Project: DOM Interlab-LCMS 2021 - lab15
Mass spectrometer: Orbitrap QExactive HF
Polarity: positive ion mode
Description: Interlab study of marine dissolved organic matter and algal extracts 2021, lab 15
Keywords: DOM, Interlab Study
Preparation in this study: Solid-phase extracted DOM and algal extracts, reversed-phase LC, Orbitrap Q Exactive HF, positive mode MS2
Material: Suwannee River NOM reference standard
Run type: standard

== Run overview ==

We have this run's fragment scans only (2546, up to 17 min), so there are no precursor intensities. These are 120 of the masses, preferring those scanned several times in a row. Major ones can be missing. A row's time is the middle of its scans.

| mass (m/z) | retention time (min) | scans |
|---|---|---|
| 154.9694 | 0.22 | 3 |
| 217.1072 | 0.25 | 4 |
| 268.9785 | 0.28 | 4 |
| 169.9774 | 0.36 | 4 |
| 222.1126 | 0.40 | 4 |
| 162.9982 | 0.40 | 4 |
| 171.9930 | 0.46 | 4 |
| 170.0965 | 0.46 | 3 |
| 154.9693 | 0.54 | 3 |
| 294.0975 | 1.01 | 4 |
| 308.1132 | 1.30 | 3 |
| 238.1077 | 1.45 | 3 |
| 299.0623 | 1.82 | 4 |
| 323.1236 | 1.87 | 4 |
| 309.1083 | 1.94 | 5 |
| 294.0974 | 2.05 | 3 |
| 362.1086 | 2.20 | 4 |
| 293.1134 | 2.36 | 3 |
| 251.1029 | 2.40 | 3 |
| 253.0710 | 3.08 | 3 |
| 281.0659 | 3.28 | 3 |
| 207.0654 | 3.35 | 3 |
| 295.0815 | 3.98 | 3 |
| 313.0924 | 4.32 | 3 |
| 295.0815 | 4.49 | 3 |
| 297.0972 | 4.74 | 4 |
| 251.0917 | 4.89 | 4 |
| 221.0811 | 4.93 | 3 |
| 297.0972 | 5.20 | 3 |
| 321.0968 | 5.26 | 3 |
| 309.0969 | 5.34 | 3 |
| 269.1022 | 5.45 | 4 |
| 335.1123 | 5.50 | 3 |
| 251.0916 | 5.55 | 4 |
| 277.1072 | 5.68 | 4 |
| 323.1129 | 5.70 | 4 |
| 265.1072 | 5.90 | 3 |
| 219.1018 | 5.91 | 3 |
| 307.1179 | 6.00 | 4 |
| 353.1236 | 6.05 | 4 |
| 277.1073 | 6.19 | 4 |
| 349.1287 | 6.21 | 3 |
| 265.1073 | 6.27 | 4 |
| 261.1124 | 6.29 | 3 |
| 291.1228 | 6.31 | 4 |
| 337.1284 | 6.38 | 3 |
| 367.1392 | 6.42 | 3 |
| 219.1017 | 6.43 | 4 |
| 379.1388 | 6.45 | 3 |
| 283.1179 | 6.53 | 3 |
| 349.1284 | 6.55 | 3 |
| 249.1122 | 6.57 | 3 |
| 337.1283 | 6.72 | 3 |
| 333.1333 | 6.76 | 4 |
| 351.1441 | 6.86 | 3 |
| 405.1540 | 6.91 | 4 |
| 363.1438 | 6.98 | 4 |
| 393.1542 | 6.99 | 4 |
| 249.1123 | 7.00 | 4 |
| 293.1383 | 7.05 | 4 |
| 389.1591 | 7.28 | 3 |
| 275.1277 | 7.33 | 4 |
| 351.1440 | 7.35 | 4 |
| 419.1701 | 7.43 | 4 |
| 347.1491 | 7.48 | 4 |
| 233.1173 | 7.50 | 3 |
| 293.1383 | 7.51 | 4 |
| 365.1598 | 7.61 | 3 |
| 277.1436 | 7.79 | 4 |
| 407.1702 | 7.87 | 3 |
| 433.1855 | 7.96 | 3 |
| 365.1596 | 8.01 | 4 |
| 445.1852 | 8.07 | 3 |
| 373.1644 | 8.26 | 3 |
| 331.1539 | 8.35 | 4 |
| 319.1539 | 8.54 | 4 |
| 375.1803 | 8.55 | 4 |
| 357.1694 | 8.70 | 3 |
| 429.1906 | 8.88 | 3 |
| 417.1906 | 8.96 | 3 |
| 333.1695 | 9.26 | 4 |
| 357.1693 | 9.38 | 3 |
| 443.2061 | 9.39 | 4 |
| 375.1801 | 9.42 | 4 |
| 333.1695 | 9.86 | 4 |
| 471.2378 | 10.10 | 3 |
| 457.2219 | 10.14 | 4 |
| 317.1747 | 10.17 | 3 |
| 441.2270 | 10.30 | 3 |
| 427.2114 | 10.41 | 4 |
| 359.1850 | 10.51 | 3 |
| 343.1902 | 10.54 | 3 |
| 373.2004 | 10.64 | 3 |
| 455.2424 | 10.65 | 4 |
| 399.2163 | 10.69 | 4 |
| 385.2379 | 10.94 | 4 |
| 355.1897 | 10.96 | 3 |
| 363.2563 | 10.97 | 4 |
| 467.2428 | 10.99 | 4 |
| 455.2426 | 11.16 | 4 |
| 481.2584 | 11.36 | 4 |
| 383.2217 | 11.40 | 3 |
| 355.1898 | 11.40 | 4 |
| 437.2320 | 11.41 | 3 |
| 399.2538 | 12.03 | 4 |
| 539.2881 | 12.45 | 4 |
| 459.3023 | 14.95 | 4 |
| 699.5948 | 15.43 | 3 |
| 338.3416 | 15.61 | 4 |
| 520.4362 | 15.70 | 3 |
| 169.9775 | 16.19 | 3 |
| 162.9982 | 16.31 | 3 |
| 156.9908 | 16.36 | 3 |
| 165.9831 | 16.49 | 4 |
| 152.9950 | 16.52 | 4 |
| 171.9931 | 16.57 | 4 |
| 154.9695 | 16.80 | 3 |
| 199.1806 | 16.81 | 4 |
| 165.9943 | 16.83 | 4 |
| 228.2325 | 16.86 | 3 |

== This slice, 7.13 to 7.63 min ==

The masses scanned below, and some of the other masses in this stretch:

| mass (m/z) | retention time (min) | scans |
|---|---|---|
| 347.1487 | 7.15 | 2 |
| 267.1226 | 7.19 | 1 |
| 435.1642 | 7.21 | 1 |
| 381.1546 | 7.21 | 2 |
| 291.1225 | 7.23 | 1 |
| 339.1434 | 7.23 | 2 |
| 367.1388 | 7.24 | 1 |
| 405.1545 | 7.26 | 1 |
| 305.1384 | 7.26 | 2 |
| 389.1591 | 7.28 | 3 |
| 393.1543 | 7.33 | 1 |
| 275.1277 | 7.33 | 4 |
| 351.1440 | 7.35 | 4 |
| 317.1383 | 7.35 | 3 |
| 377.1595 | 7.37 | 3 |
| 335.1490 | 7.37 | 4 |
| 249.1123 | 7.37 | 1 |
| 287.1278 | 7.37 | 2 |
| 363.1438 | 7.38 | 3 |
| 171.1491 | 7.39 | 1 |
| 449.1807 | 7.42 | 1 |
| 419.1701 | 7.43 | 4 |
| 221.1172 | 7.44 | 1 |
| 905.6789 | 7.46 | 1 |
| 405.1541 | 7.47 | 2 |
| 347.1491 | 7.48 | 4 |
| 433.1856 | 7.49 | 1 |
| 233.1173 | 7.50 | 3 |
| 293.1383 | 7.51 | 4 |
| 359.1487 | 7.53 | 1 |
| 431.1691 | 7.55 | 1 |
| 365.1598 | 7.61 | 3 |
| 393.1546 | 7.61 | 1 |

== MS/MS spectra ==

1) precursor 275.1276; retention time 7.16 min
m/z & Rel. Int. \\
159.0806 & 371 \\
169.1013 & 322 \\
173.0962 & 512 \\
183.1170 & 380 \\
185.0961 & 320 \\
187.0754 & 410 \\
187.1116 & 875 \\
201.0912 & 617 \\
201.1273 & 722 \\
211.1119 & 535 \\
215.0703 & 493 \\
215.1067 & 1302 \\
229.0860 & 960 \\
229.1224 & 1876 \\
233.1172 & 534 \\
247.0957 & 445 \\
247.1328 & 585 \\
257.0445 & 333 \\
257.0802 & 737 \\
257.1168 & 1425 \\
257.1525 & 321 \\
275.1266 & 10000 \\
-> Neutral losses: CH2O2 to 229.1224, C2H6O to 229.0860, C2H4O2 to 215.1067, C2H2O3 to 201.1273. Small ions: 169.1013 C13H13+.

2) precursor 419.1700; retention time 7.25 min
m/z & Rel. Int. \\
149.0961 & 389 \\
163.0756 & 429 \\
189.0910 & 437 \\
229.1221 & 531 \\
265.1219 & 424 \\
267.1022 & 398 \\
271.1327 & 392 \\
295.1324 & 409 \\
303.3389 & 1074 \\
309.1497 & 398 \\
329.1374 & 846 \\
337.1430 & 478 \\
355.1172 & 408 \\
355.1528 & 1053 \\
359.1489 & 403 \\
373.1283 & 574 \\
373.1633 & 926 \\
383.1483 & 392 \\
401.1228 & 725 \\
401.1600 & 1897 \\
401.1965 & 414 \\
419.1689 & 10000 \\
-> Neutral losses: H2O to 401.1600.

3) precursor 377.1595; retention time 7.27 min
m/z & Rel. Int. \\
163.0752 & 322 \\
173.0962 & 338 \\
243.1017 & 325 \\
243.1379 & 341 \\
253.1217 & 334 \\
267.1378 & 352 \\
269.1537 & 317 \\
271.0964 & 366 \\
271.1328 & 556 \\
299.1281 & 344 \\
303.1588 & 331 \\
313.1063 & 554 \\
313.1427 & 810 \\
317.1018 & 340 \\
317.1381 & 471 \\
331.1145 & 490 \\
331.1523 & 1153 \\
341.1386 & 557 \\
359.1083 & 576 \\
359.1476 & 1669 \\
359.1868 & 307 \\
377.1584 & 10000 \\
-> Neutral losses: 2 H2O to 341.1386.

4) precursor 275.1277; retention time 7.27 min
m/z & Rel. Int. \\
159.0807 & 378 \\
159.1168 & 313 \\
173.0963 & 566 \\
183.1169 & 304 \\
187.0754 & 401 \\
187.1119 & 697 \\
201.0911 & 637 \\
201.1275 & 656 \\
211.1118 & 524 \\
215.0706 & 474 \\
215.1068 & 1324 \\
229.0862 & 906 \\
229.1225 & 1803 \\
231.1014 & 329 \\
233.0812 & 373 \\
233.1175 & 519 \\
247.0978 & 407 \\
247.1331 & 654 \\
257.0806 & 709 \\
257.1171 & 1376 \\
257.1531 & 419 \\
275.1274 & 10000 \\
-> Composition C16H19O4+; not identified further. Estimated probability 1.00.
Fragment ions:
- m/z 159.0807 C11H11O+
- m/z 159.1168 C12H15+
- m/z 173.0963 C12H13O+
- m/z 183.1169 C14H15+ loss of C2H4O4
- m/z 187.0754 C12H11O2+ loss of C4H8O2
- m/z 187.1119 C13H15O+ loss of C3H4O3
- m/z 201.0911 C13H13O2+ loss of C3H6O2
- m/z 201.1275 C14H17O+ loss of C2H2O3
- m/z 211.1118 C15H15O+ loss of CH2O2 + H2O
- m/z 215.0706 C13H11O3+ loss of C3H8O
- m/z 215.1068 C14H15O2+ loss of C2H4O2
- m/z 229.0862 C14H13O3+ loss of C2H6O
- m/z 229.1225 C15H17O2+ loss of CH2O2
- m/z 233.0812 C13H13O4+ loss of C3H6
- m/z 233.1175 C14H17O3+ loss of C2H2O
- m/z 247.0978 C14H15O4+ loss of C2H4
- m/z 247.1331 C15H19O3+ loss of CO
- m/z 275.1274 precursor

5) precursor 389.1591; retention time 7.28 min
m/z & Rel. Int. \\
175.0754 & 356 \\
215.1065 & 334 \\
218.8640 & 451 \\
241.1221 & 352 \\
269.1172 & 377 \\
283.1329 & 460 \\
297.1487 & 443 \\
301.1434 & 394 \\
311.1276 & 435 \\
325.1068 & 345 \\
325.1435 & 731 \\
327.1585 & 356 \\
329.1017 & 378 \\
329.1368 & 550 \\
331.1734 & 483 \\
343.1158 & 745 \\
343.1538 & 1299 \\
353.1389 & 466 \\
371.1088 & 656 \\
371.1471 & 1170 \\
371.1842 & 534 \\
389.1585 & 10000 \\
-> Neutral losses: 2 H2O to 353.1389, CH2O2 + H2O to 325.1435.

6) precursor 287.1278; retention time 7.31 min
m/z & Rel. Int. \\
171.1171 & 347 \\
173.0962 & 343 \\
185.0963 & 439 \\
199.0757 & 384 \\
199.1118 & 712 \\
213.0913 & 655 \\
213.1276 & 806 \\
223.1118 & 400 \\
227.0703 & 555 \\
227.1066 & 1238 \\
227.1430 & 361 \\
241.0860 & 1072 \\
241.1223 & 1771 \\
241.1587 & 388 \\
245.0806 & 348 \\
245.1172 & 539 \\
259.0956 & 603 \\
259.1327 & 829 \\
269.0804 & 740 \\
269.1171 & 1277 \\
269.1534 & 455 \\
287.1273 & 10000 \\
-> Neutral losses: CH2O2 to 241.1223, C2H6O to 241.0860, C2H4O2 to 227.1066, C2H2O3 to 213.1276. Small ions: 171.1171 C13H15+.

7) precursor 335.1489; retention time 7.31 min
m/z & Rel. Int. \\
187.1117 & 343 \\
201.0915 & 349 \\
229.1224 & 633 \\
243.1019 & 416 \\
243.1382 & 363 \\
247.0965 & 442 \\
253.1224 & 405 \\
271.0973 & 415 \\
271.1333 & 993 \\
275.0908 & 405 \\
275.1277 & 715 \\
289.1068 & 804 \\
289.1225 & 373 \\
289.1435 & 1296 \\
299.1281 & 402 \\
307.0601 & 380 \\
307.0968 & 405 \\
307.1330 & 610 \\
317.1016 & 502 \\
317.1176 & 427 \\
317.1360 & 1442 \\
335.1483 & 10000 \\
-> Ion C18H23O6+, likely [M+H]+ of C18H22O6; structure open.

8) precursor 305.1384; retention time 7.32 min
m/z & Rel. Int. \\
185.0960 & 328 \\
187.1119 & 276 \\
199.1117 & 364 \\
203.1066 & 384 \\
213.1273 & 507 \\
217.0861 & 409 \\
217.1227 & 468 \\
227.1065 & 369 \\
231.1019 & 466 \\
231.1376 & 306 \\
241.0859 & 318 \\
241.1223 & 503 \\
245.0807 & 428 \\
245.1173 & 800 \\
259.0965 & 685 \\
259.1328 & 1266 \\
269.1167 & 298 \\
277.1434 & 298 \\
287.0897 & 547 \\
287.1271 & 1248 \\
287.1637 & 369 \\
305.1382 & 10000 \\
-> Composition C17H21O5+; not identified further.

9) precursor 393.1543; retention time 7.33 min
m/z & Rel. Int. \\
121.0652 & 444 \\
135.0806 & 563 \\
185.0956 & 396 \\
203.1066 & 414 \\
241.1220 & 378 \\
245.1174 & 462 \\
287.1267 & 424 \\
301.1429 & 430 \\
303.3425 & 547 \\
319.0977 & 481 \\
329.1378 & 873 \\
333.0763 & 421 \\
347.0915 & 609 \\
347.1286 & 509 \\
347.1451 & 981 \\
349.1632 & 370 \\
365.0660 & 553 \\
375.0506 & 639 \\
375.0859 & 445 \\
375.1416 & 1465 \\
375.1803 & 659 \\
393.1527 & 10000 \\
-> Small ions: 121.0652 C8H9O+.

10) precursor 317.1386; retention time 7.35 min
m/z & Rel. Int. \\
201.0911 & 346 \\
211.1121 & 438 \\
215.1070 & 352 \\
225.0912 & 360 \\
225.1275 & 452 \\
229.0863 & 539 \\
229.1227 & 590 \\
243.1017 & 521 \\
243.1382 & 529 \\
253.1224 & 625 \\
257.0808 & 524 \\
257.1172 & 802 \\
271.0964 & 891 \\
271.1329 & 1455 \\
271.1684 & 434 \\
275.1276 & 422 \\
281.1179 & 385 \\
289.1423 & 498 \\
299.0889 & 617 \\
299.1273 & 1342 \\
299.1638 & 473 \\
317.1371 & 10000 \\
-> Neutral losses: 2 H2O to 281.1179, C2H2O3 to 243.1382.

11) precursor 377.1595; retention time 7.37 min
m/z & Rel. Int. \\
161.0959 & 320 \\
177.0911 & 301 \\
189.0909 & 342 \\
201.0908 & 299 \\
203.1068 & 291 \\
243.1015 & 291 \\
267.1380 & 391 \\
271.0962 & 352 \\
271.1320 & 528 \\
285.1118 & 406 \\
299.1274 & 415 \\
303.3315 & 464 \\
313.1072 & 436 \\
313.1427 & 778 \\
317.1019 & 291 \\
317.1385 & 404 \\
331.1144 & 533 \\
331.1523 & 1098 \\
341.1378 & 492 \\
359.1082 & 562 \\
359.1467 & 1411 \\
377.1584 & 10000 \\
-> Neutral losses: C2H4O2 to 317.1385.

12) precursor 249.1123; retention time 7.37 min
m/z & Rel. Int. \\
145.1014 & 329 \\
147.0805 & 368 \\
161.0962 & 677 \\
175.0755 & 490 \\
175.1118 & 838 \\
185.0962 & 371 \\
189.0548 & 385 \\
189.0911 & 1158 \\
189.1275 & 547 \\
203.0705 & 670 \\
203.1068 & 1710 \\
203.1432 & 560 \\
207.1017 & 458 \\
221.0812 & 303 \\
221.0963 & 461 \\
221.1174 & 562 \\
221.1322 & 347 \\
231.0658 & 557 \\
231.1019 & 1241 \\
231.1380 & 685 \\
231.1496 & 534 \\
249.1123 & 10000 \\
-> Composition C14H17O4+; not identified further. Estimated probability 1.00.
Fragment ions:
- m/z 145.1014 C11H13+
- m/z 147.0805 C10H11O+
- m/z 161.0962 C11H13O+ loss of C3H4O3
- m/z 175.0755 C11H11O2+ loss of C3H6O2
- m/z 175.1118 C12H15O+ loss of C2H2O3
- m/z 185.0962 C13H13O+ loss of CH2O2 + H2O
- m/z 189.0548 C11H9O3+ loss of C3H8O
- m/z 189.0911 C12H13O2+ loss of C2H4O2
- m/z 203.0705 C12H11O3+ loss of C2H6O
- m/z 203.1068 C13H15O2+ loss of CH2O2
- m/z 207.1017 C12H15O3+ loss of C2H2O
- m/z 221.0812 C12H13O4+ loss of C2H4
- m/z 221.1174 C13H17O3+ loss of CO
- m/z 231.1019 C14H15O3+ loss of H2O
- m/z 249.1123 precursor

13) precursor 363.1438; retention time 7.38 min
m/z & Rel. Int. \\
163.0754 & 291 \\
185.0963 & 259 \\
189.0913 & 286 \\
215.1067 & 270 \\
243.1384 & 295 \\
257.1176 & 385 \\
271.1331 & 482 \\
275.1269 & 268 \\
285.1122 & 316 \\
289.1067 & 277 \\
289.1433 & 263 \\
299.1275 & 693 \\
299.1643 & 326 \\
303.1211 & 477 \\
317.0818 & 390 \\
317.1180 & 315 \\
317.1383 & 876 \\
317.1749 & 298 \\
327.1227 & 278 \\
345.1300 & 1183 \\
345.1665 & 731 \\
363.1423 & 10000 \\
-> No annotation.

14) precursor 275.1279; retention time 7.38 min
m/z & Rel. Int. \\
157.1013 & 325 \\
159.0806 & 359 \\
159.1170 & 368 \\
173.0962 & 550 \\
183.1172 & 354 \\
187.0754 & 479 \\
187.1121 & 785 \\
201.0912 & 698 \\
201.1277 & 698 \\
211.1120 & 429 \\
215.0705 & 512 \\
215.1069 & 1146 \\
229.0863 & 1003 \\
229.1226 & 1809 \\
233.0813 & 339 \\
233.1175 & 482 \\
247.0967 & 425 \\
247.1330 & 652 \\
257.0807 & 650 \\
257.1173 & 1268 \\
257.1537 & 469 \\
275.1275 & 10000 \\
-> Composition C16H19O4+; not identified further. Estimated probability 1.00.
Fragment ions:
- m/z 157.1013 C12H13+
- m/z 159.0806 C11H11O+
- m/z 159.1170 C12H15+
- m/z 173.0962 C12H13O+
- m/z 183.1172 C14H15+ loss of C2H4O4
- m/z 187.0754 C12H11O2+ loss of C4H8O2
- m/z 187.1121 C13H15O+ loss of C3H4O3
- m/z 201.0912 C13H13O2+ loss of C3H6O2
- m/z 201.1277 C14H17O+ loss of C2H2O3
- m/z 211.1120 C15H15O+ loss of CH2O2 + H2O
- m/z 215.0705 C13H11O3+ loss of C3H8O
- m/z 215.1069 C14H15O2+ loss of C2H4O2
- m/z 229.0863 C14H13O3+ loss of C2H6O
- m/z 229.1226 C15H17O2+ loss of CH2O2
- m/z 233.0813 C13H13O4+ loss of C3H6
- m/z 233.1175 C14H17O3+ loss of C2H2O
- m/z 247.0967 C14H15O4+ loss of C2H4
- m/z 247.1330 C15H19O3+ loss of CO
- m/z 257.1173 C16H17O3+ loss of H2O
- m/z 275.1275 precursor

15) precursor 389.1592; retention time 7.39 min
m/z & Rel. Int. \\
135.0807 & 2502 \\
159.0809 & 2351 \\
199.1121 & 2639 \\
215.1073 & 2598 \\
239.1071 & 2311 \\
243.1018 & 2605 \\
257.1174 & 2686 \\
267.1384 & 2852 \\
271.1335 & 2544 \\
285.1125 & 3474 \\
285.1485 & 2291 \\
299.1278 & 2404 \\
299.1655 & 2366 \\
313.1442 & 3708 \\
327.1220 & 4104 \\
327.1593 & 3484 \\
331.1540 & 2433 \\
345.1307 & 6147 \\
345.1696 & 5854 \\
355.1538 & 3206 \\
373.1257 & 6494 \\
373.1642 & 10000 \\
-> Best ion formula, uncertain: C21H25O7+.

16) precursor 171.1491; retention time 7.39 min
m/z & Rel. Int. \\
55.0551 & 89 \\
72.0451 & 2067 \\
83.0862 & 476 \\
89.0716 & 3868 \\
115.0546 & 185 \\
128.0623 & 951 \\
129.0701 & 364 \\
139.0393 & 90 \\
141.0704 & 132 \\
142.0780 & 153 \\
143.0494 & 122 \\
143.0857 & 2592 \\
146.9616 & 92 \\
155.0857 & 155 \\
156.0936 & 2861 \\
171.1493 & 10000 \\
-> [M+H]+ of C9H18N2O; best candidate, uncertain: 3-Cyclohexyl-1,1-dimethylurea, CN(C)C(=O)NC1CCCCC1. Estimated probability 0.53.
Structure candidates for C9H18N2O [M+H]+, most likely first:
- 3-Cyclohexyl-1,1-dimethylurea, CN(C)C(=O)NC1CCCCC1 (0.53)
- none of these (0.47)
Fragment ions:
- m/z 72.0451 C3H6NO+ loss of C6H13N
- m/z 83.0862 C6H11+ loss of C3H8N2O
- m/z 89.0716 C3H9N2O+ loss of C6H10
- m/z 171.1493 precursor

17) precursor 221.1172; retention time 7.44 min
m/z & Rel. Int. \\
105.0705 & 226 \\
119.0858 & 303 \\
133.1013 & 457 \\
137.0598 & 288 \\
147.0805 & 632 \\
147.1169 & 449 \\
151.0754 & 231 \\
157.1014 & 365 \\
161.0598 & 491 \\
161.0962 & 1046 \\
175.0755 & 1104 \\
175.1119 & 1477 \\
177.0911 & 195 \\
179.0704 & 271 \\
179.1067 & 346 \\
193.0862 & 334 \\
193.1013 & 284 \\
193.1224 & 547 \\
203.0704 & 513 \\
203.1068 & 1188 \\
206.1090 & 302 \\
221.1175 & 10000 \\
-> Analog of Terrecyclic Acid (C=C1C(=O)CC2C3CCC(C(=O)O)C12CC3(C)C); mass difference -28.0313, -C2H4. That gives C13H16O3 ([M+H]+). Treat the relationship as a lead only.
Fragment ions:
- m/z 105.0705 C8H9+
- m/z 119.0858 C9H11+
- m/z 133.1013 C10H13+ loss of C3H4O3
- m/z 137.0598 C8H9O2+ loss of C5H8O
- m/z 147.0805 C10H11O+ loss of C3H6O2
- m/z 147.1169 C11H15+ loss of C2H2O3
- m/z 151.0754 C9H11O2+ loss of C4H6O
- m/z 157.1014 C12H13+ loss of CH2O2 + H2O
- m/z 161.0962 C11H13O+ loss of C2H4O2
- m/z 175.0755 C11H11O2+ loss of C2H6O
- m/z 175.1119 C12H15O+ loss of CH2O2
- m/z 177.0911 C11H13O2+ loss of C2H4O
- m/z 179.0704 C10H11O3+ loss of C3H6
- m/z 179.1067 C11H15O2+ loss of C2H2O
- m/z 193.0862 C11H13O3+ loss of C2H4
- m/z 193.1224 C12H17O2+ loss of CO
- m/z 203.1068 C13H15O2+ loss of H2O
- m/z 221.1175 precursor

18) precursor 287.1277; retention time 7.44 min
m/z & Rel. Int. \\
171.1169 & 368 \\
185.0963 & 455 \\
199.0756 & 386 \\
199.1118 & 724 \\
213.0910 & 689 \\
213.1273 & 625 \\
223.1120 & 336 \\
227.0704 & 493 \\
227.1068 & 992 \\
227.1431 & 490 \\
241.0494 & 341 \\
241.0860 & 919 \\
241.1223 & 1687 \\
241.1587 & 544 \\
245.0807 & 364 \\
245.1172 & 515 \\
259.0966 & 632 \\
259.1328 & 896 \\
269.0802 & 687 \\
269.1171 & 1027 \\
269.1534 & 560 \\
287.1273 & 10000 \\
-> Neutral losses: CO to 259.1328, CH2O2 to 241.1223, C2H6O to 241.0860, C2H4O2 to 227.1068. Small ions: 171.1169 C13H15+.

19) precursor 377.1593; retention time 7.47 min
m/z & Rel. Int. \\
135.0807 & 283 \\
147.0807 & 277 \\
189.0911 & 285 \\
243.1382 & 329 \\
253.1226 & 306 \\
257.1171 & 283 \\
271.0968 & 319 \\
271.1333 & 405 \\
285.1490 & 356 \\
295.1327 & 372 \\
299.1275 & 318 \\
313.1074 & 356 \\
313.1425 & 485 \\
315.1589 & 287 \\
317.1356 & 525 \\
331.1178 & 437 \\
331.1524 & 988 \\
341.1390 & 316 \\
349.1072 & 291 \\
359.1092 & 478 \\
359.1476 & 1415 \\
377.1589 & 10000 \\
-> Composition C20H25O7+; not identified further.

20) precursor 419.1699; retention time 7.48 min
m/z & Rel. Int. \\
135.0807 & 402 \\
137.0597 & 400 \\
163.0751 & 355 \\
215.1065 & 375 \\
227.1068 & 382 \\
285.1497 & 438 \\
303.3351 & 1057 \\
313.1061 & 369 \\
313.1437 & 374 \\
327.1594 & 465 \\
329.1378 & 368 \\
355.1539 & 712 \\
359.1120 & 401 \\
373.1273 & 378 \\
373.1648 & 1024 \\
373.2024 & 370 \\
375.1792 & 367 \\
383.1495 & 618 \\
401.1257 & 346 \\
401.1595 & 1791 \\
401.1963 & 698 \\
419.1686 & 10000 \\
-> Neutral losses: 2 H2O to 383.1495. Small ions: 135.0807 C9H11O+.

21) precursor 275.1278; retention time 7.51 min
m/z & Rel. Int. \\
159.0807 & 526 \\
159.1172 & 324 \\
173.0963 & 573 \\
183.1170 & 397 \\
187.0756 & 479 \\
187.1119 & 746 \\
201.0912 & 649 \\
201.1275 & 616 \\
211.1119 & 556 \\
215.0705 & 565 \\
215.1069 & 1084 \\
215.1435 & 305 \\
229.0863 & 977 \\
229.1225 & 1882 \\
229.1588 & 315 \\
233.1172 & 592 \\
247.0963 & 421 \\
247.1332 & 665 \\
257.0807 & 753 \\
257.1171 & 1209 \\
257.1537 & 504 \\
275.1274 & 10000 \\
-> Composition C16H19O4+; not identified further. Estimated probability 1.00.
Fragment ions:
- m/z 159.0807 C11H11O+
- m/z 159.1172 C12H15+
- m/z 173.0963 C12H13O+
- m/z 183.1170 C14H15+ loss of C2H4O4
- m/z 187.0756 C12H11O2+ loss of C4H8O2
- m/z 187.1119 C13H15O+ loss of C3H4O3
- m/z 201.0912 C13H13O2+ loss of C3H6O2
- m/z 201.1275 C14H17O+ loss of C2H2O3
- m/z 211.1119 C15H15O+ loss of CH2O2 + H2O
- m/z 215.0705 C13H11O3+ loss of C3H8O
- m/z 215.1069 C14H15O2+ loss of C2H4O2
- m/z 229.0863 C14H13O3+ loss of C2H6O
- m/z 229.1225 C15H17O2+ loss of CH2O2
- m/z 233.1172 C14H17O3+ loss of C2H2O
- m/z 247.1332 C15H19O3+ loss of CO
- m/z 275.1274 precursor

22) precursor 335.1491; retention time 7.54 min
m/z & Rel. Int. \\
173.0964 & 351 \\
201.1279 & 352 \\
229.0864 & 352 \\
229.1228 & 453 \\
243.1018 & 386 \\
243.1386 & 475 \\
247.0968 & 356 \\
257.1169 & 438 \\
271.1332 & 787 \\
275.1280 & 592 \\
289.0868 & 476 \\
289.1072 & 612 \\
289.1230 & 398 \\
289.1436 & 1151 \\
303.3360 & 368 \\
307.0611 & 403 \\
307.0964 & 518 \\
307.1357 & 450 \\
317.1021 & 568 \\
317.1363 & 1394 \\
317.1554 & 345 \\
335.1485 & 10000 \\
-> Ion C18H23O6+, likely [M+H]+ of C18H22O6; structure open. Estimated probability 0.89.
Fragment ions:
- m/z 173.0964 C12H13O+
- m/z 201.1279 C14H17O+
- m/z 229.0864 C14H13O3+
- m/z 229.1228 C15H17O2+
- m/z 243.1018 C15H15O3+ loss of C3H8O3
- m/z 243.1386 C16H19O2+ loss of C2H4O4
- m/z 247.0968 C14H15O4+ loss of C4H8O2
- m/z 271.1332 C17H19O3+ loss of CH2O2 + H2O
- m/z 275.1280 C16H19O4+ loss of C2H4O2
- m/z 289.1072 C16H17O5+ loss of C2H6O
- m/z 289.1436 C17H21O4+ loss of CH2O2
- m/z 335.1485 precursor

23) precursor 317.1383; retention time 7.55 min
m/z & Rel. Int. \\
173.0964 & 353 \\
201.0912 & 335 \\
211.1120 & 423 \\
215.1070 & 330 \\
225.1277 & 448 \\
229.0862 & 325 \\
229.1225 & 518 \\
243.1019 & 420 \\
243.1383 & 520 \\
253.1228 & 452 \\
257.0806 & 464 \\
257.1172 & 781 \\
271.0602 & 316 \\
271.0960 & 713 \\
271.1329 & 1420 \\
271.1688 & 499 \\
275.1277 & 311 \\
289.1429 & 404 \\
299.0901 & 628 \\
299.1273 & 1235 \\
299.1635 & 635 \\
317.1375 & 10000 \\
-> Neutral losses: CH2O2 to 271.1329, C2H4O2 to 257.1172, CH2O2 + H2O to 253.1228, C2H2O3 to 243.1383.

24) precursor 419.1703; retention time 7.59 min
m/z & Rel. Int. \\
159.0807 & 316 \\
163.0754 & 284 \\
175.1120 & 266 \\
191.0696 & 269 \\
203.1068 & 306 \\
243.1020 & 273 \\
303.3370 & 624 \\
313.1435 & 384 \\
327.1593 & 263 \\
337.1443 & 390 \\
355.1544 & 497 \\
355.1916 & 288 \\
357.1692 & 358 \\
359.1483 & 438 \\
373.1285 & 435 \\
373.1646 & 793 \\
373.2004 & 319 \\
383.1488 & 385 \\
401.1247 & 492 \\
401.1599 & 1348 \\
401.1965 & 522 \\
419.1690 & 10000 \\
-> Unassigned.

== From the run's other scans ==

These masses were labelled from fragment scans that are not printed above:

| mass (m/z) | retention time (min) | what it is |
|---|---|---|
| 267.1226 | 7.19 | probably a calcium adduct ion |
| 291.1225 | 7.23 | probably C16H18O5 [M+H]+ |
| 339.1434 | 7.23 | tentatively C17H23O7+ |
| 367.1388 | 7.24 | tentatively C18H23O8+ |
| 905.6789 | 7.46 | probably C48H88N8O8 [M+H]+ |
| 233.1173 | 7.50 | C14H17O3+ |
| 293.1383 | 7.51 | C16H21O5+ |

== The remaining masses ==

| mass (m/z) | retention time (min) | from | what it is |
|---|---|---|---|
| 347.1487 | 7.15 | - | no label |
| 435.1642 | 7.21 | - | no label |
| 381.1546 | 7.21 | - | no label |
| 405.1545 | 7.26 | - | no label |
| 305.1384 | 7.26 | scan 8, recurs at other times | probably C17H21O5+ (perhaps background, or a peak's tail) |
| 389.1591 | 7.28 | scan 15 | tentatively C21H25O7+ |
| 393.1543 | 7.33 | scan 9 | no label |
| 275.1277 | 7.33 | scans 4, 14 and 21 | C16H19O4+ |
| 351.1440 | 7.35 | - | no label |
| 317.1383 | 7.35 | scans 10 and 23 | no label |
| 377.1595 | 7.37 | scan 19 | probably C20H25O7+ |
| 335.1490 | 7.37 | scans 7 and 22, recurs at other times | probably C18H22O6 [M+H]+ (perhaps background, or a peak's tail) |
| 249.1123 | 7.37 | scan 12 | C14H17O4+ |
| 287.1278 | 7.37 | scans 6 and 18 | no label |
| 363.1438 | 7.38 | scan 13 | no label |
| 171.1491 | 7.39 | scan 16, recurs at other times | tentatively 3-Cyclohexyl-1,1-dimethylurea, C9H18N2O [M+H]+ (perhaps background, or a peak's tail) |
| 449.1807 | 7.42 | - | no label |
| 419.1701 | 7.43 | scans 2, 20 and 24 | no label |
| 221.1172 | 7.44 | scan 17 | probably C13H16O3 [M+H]+ |
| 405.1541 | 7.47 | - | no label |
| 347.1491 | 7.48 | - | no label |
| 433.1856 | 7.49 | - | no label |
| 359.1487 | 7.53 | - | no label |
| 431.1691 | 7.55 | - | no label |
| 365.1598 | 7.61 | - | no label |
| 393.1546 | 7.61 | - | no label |